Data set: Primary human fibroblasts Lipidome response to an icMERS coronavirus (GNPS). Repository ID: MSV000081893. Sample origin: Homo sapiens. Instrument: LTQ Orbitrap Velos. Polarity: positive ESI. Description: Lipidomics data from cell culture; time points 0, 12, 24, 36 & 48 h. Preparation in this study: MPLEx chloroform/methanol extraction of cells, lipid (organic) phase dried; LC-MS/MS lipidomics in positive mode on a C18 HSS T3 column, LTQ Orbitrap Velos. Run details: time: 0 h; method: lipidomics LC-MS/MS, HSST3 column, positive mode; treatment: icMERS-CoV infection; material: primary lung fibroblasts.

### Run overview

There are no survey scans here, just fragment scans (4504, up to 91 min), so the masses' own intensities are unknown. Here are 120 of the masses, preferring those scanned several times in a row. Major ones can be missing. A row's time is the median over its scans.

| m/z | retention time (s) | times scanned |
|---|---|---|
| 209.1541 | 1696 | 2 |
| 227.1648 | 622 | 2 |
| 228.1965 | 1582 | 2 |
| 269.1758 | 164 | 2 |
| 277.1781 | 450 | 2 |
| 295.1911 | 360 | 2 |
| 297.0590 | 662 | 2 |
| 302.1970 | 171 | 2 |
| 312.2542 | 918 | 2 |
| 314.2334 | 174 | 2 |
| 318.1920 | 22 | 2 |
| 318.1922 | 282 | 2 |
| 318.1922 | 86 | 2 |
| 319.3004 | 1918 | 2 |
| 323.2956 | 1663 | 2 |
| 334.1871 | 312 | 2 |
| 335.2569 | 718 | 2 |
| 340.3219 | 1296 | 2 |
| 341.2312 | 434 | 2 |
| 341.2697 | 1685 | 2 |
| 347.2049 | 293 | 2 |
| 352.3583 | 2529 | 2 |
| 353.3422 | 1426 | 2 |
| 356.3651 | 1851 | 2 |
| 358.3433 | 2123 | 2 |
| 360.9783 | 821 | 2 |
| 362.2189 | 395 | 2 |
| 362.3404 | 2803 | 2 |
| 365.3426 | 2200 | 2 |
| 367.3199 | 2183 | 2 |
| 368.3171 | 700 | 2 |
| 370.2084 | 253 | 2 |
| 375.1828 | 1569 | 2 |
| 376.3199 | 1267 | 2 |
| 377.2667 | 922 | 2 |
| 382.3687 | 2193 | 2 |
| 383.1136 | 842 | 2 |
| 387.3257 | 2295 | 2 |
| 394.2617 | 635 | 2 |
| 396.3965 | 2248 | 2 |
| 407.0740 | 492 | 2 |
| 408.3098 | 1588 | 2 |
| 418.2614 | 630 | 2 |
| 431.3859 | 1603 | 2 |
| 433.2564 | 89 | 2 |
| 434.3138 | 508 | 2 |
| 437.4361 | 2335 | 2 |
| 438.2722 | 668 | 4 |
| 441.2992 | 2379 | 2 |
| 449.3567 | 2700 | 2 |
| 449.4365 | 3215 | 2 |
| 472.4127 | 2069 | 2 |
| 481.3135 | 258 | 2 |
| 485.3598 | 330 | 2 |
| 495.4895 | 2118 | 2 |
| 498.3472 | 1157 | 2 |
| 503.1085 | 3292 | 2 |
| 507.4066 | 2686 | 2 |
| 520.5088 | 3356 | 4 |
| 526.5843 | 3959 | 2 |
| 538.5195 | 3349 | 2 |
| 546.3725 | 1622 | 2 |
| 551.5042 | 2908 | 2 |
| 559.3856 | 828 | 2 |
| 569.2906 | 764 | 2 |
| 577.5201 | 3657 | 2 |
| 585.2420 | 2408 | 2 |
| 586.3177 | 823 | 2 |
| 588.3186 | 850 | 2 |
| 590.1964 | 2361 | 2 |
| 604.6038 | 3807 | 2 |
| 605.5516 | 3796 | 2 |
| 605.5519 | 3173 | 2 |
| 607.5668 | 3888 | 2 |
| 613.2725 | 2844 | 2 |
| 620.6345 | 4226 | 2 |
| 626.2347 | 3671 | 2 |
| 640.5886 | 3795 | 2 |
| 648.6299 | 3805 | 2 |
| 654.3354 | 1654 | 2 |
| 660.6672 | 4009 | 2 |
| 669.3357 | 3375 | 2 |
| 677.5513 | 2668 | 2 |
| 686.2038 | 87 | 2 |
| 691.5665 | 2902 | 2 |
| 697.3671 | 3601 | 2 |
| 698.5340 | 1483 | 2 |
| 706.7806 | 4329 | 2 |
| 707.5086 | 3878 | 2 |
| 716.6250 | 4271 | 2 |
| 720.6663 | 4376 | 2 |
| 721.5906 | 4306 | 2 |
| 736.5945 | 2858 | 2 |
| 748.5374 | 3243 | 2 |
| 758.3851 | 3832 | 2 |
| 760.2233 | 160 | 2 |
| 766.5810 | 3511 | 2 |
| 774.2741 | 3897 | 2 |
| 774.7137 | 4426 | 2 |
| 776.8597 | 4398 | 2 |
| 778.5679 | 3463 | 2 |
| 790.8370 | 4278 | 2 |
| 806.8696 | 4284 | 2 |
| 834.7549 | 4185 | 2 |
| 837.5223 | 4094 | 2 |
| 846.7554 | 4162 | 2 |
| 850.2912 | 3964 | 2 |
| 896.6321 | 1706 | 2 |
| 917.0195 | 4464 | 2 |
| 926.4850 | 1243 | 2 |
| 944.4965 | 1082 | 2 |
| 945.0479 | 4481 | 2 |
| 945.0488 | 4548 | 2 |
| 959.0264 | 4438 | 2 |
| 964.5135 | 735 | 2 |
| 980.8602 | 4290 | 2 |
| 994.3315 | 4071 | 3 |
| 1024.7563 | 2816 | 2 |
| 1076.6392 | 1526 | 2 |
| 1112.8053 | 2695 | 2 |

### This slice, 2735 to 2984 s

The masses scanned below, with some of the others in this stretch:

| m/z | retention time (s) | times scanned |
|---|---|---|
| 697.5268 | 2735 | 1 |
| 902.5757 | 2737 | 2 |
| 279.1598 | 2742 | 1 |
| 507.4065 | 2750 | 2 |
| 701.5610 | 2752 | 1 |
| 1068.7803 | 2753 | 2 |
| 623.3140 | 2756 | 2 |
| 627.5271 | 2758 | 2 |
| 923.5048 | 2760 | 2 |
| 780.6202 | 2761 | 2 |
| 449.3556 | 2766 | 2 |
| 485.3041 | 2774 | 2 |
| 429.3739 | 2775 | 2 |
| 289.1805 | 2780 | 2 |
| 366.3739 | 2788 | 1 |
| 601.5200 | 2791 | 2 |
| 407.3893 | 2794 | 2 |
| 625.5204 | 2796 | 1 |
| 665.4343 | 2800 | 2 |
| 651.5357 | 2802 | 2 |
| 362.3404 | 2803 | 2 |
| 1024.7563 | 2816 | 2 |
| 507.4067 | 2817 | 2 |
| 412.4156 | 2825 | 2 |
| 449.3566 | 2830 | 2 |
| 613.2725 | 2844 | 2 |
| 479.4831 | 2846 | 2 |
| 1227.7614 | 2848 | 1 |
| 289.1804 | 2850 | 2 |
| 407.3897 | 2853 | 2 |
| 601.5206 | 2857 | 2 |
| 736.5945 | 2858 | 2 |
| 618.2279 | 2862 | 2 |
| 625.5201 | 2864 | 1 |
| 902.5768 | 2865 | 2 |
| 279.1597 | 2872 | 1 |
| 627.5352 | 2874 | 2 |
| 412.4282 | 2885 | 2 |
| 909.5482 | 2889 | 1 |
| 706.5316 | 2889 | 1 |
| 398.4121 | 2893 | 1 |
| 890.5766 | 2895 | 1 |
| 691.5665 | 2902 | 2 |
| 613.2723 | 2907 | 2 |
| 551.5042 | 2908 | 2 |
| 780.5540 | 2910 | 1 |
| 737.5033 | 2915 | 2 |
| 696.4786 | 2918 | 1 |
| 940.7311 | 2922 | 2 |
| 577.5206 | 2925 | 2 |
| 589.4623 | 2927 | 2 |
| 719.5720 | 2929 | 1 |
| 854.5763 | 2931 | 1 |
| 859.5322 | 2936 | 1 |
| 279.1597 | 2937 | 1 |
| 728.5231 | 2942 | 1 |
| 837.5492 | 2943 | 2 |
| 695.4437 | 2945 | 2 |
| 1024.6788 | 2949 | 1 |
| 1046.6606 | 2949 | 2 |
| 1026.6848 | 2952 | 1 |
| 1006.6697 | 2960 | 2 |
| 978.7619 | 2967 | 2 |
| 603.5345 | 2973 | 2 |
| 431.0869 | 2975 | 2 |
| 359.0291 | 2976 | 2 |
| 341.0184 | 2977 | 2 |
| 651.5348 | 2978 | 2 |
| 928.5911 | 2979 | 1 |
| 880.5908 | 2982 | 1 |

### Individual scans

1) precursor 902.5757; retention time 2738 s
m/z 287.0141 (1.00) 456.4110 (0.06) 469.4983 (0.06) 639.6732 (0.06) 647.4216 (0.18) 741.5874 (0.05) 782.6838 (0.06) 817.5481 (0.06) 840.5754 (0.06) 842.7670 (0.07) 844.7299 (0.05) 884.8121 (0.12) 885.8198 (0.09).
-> Ion formula C47H85NO13P+; adduct and structure open. (p = 0.91) Likely class: Glycerophospholipids. This ion alone may not settle the call.

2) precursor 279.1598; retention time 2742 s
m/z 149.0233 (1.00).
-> Tentatively Dibutyl phthalate, CCCCOC(=O)c1ccccc1C(=O)OCCCC or a related isomer (C16H22O4, [M+H]+). (p = 0.51) Likely class: Benzene and substituted derivatives.

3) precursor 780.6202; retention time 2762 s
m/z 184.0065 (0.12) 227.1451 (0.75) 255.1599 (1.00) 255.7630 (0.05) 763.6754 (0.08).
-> Likely formula C42H82O11 ([M+NH4]+, ion C42H86NO11+). A better scan would help confirm this. (p = 0.90).
Chance of each structure for C42H82O11 [M+NH4]+:
CCCCCCCCCCCCCC(=O)OCCOCCOCCOCCOCCOCCOCCOCCOC(=O)CCCCCCCCCCC (in silico) 0.17
other 0.83

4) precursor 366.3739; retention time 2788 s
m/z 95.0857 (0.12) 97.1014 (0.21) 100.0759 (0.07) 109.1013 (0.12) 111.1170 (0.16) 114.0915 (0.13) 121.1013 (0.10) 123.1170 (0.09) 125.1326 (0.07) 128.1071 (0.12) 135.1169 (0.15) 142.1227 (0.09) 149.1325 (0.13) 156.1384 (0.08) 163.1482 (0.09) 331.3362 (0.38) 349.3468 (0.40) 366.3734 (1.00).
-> Assigned ions: 349.3468 C24H45O+, 331.3362 C24H43+, 97.1014 C7H13+. Likely formula C24H47NO ([M+H]+, ion C24H48NO+). (p = 0.98)

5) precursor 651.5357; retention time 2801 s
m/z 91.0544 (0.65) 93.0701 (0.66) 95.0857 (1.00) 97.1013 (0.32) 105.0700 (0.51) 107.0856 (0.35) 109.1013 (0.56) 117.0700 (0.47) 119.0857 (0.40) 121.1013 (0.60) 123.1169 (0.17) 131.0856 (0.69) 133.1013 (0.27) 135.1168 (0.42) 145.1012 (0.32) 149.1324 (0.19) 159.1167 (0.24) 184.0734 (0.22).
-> Peaks explained: 131.0856 C10H11+, 95.0857 C7H11+. Likely formula C43H72O5 ([M+H-H2O]+, ion C43H71O4+). (p = 0.93)

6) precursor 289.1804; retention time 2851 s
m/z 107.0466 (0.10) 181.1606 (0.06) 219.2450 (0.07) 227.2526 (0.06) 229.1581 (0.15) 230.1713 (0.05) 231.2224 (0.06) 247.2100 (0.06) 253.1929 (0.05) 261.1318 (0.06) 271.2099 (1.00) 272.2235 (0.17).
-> Tentative composition C18H25O3+. Some main peaks are unassigned, so the spectrum may be mixed.

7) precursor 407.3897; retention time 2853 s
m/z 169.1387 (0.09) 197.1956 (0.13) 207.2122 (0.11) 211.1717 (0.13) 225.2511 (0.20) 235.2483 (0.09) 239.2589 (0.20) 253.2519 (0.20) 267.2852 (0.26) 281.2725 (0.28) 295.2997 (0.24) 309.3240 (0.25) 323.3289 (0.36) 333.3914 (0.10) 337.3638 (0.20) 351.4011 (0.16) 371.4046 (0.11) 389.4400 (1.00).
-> Ion formula C27H51O2+; adduct and structure open. A better scan would help confirm this. Some main peaks are unassigned, so the spectrum may be mixed.

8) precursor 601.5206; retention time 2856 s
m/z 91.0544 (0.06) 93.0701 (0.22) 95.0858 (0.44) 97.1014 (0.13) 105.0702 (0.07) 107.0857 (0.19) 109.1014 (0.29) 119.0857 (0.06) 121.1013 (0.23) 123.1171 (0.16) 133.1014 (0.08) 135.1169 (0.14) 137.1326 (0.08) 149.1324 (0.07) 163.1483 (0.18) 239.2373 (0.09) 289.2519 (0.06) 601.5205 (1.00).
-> Peaks explained: 121.1013 C9H13+, 109.1014 C8H13+, 95.0858 C7H11+. Likely formula C39H70O5 ([M+H-H2O]+, ion C39H69O4+). (p = 0.96)

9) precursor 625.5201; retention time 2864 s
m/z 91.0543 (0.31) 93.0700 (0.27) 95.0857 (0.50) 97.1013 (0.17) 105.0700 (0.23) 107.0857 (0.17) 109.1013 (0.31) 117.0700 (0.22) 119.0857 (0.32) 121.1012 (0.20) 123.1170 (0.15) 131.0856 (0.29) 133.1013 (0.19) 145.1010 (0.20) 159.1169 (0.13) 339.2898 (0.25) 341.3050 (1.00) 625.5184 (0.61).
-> Fragments: 341.3050 C21H41O3+, 131.0856 C10H11+, 119.0857 C9H11+, 109.1013 C8H13+, 95.0857 C7H11+, 91.0543 C7H7+. Likely formula C41H70O5 ([M+H-H2O]+, ion C41H69O4+). (p = 0.95)

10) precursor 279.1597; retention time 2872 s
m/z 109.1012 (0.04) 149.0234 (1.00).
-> Fragments: 149.0234 C8H5O3+, 109.1012 C8H13+. Tentative: Dibutyl phthalate (C16H22O4, [M+H]+), CCCCOC(=O)c1ccccc1C(=O)OCCCC, or a close isomer.

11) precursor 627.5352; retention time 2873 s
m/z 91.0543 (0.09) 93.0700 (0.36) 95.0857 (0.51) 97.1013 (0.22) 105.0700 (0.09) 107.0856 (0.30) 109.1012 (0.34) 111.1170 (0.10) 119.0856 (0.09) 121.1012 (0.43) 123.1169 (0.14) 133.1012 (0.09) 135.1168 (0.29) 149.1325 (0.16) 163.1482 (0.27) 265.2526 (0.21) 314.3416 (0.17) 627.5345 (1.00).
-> Likely formula C41H72O5 ([M+H-H2O]+, ion C41H71O4+). (p = 0.99) Likely class: Glycerolipids.

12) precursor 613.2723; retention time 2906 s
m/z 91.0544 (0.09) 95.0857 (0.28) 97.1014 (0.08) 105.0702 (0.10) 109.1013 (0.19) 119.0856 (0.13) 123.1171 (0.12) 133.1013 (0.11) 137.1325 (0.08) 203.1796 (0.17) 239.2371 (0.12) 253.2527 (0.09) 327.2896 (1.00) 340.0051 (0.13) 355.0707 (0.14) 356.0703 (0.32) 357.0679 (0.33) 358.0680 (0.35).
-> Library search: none. No confident formula. By mass alone: 133.1013 C10H13+, 123.1171 C9H15+, 119.0856 C9H11+, 109.1013 C8H13+, 95.0857 C7H11+.

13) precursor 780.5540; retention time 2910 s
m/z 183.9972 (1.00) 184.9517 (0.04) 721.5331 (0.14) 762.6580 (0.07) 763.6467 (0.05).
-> Tentative composition C44H79NO8P+. A better scan would help confirm this. Some main peaks are unassigned, so the spectrum may be mixed.

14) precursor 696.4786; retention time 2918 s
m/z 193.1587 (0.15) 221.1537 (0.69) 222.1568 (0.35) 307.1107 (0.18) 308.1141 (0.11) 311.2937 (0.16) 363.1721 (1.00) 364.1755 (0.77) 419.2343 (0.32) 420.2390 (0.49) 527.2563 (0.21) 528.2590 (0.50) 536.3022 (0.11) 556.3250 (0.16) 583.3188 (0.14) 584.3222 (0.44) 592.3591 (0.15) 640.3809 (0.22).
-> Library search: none. No confident formula.

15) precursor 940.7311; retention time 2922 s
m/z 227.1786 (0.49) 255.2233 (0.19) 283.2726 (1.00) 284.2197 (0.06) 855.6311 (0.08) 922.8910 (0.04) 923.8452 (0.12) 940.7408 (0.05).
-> Ion formula C50H102NO14+; adduct and structure open. A better scan would help confirm this. Some main peaks are unassigned, so the spectrum may be mixed.

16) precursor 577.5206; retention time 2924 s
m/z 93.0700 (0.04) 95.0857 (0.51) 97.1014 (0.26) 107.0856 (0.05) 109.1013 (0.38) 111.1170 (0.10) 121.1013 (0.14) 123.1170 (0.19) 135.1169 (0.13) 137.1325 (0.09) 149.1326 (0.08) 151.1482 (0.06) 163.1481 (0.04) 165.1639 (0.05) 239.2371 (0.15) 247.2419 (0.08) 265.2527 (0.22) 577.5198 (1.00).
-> Assigned ions: 109.1013 C8H13+, 97.1014 C7H13+, 95.0857 C7H11+. Ion formula C37H69O4+; adduct and structure open. (p = 1.00) Likely class: Glycerolipids.

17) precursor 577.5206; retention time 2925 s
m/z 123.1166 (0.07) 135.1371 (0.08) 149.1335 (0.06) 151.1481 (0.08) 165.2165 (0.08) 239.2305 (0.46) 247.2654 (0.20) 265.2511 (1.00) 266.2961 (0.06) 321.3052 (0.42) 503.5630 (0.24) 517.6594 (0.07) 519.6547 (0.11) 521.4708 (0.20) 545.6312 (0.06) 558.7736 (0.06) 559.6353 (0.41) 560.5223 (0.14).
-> Assigned product ions: 151.1481 C11H19+, 149.1335 C11H17+, 123.1166 C9H15+. Tentative composition C37H69O4+.

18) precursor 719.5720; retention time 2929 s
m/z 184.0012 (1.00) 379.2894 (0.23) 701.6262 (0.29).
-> A weak lead: PE O-34:2, C39H76NO7P, [M+NH4]+. A better scan would help confirm this. (p = 0.65)

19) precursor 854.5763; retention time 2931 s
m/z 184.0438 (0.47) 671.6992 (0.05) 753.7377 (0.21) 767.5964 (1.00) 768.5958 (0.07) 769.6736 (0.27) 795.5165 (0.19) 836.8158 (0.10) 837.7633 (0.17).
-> Tentative composition C50H81NO8P+. A better scan would help confirm this. Some main peaks are unassigned, so the spectrum may be mixed.

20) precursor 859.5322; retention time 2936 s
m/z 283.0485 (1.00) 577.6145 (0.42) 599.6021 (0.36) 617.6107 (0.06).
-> Likely formula C43H81O13P ([M+Na]+, ion C43H81NaO13P+). A better scan would help confirm this. (p = 0.86)

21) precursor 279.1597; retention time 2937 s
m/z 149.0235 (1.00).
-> Level 3: C16H22O4 | [M+H]+ | Dibutyl phthalate or isomer | C(CCC)OC(=O)c1ccccc1C(=O)OCCCC

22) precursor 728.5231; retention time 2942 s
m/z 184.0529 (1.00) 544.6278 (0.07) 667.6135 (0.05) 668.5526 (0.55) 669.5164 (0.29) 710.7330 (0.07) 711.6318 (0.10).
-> A weak lead: PC 32:3, C40H74NO8P, [M+H]+. A better scan would help confirm this. (p = 0.61)

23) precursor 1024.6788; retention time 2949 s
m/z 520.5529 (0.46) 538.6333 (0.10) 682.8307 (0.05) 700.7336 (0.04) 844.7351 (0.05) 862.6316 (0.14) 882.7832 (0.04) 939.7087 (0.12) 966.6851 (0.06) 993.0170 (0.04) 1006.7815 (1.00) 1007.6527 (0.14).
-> Tentative composition C52H98NO18+. This ion alone may not settle the call. Some main peaks are unassigned, so the spectrum may be mixed.

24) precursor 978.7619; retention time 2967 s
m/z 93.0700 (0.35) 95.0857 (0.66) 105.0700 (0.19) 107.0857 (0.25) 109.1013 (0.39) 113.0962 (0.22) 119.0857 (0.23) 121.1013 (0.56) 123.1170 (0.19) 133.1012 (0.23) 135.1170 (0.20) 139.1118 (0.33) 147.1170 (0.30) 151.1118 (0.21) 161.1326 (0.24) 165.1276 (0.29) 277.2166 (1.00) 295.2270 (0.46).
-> Likely formula C57H100O11 ([M+NH4]+, ion C57H104NO11+). (p = 0.76)

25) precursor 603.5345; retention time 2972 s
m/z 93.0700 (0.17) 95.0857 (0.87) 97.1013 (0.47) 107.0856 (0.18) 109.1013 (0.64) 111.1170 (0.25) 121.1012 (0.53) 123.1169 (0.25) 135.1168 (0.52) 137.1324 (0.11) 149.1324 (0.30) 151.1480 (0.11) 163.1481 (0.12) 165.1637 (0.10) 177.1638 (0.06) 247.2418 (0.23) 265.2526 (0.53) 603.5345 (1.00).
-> Assigned product ions: 121.1012 C9H13+, 109.1013 C8H13+, 95.0857 C7H11+. Likely formula C39H72O5 ([M+H-H2O]+, ion C39H71O4+). (p = 0.96)

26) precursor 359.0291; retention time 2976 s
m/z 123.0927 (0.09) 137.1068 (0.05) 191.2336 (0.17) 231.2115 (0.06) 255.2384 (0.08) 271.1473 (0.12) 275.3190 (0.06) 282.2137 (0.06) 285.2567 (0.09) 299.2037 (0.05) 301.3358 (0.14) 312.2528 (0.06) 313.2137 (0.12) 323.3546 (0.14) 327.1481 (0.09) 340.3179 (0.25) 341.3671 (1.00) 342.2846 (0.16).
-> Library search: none. No confident formula. By mass alone: 137.1068 C8H13N2+, 123.0927 C7H11N2+.

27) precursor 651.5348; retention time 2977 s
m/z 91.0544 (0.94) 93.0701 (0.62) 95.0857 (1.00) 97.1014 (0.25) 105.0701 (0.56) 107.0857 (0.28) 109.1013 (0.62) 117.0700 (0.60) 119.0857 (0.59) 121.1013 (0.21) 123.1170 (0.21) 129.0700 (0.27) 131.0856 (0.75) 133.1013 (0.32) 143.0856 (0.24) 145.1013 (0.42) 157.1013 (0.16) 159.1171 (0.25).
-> Assigned product ions: 131.0856 C10H11+, 117.0700 C9H9+, 109.1013 C8H13+, 95.0857 C7H11+, 93.0701 C7H9+, 91.0544 C7H7+. Likely formula C43H72O5 ([M+H-H2O]+, ion C43H71O4+). (p = 0.95) Likely class: Glycerolipids.

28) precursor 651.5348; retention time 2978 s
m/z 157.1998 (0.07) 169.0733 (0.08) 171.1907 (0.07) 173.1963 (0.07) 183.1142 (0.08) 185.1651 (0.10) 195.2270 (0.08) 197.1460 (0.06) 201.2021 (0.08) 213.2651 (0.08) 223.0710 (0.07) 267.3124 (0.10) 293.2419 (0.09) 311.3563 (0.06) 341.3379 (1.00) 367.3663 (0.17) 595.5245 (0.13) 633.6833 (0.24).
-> Ion formula C43H71O4+; adduct and structure open. A better scan would help confirm this. Some main peaks are unassigned, so the spectrum may be mixed.

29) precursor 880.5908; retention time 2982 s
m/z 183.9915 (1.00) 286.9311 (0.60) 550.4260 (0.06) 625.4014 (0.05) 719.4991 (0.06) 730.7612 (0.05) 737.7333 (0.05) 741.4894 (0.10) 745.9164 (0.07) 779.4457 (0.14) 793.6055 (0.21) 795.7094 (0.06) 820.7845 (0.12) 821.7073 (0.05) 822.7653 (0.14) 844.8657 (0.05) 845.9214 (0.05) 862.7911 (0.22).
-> Ion formula C45H87NO13P+; adduct and structure open. This ion alone may not settle the call. (p = 0.91)

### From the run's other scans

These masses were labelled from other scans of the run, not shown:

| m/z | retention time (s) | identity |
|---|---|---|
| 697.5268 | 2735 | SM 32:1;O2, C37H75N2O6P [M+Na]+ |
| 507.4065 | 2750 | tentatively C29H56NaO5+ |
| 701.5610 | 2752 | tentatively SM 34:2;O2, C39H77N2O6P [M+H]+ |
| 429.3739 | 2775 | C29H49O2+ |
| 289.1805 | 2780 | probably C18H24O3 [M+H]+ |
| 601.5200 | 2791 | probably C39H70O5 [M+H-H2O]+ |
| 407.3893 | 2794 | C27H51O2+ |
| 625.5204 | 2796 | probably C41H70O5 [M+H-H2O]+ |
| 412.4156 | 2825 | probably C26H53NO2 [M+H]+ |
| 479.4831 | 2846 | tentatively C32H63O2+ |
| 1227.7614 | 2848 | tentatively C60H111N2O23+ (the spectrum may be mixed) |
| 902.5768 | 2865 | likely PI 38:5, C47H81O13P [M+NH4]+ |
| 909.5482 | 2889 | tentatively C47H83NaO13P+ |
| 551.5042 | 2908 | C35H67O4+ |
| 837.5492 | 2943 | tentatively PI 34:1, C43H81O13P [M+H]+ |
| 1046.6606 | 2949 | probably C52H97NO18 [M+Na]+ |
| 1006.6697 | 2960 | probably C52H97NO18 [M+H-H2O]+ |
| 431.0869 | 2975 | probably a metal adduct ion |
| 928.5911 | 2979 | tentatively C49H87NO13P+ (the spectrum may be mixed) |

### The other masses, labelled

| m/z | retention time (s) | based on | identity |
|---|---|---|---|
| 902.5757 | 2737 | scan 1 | probably C47H85NO13P+ |
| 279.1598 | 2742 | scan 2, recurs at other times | tentatively Dibutyl phthalate or an isomer, C16H22O4 [M+H]+, usually a lab contaminant (perhaps background, or a peak's tail) |
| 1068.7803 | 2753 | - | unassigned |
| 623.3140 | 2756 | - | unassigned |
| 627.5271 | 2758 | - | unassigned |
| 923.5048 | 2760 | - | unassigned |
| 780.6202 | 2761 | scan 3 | probably C42H82O11 [M+NH4]+ |
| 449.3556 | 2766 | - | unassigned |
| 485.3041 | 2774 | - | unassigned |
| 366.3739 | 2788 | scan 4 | probably C24H47NO [M+H]+ |
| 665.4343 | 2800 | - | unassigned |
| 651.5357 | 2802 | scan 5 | probably C43H72O5 [M+H-H2O]+ |
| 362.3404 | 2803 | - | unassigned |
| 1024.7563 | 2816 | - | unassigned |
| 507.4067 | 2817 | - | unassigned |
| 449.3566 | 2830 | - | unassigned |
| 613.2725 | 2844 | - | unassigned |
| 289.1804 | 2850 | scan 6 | tentatively C18H25O3+ (the spectrum may be mixed) |
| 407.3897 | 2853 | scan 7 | probably C27H51O2+ (the spectrum may be mixed) |
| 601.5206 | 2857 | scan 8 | probably C39H70O5 [M+H-H2O]+ |
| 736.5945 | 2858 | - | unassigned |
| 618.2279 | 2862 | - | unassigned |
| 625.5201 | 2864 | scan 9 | probably C41H70O5 [M+H-H2O]+ |
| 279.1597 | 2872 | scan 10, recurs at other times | tentatively Dibutyl phthalate or an isomer, C16H22O4 [M+H]+, usually a lab contaminant (perhaps background, or a peak's tail) |
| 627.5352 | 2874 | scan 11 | probably C41H72O5 [M+H-H2O]+ |
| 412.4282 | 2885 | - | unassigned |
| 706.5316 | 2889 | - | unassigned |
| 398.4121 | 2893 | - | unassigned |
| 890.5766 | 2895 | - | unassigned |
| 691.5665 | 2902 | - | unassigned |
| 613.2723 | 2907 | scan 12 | unassigned |
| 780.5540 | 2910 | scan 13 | tentatively C44H79NO8P+ (the spectrum may be mixed) |
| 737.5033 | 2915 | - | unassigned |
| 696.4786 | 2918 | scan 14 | unassigned |
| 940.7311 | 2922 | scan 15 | probably C50H102NO14+ (the spectrum may be mixed) |
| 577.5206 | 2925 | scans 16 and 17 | C37H69O4+ |
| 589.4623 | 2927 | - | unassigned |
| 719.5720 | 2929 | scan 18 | tentatively PE O-34:2, C39H76NO7P [M+NH4]+ |
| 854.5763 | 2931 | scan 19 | tentatively C50H81NO8P+ (the spectrum may be mixed) |
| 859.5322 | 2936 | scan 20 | probably C43H81O13P [M+Na]+ |
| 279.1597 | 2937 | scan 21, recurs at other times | tentatively Dibutyl phthalate or an isomer, C16H22O4 [M+H]+, usually a lab contaminant (perhaps background, or a peak's tail) |
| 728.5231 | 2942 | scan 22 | tentatively PC 32:3, C40H74NO8P [M+H]+ |
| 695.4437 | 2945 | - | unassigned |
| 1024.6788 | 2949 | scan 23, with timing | probably [M+H]+ of the molecule that gives 1046.6606 (C52H97NO18) |
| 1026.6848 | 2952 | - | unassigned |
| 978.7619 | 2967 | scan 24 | probably C57H100O11 [M+NH4]+ |
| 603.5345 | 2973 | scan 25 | probably C39H72O5 [M+H-H2O]+ |
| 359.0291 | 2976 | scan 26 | unassigned |
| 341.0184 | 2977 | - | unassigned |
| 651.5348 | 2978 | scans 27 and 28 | probably C43H72O5 [M+H-H2O]+ |
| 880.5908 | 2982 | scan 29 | probably C45H87NO13P+ |

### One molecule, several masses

- At 2949 s, 2 masses probably come from one molecule, C52H97NO18: 1046.6606 [M+Na]+ and 1024.6788 [M+H]+.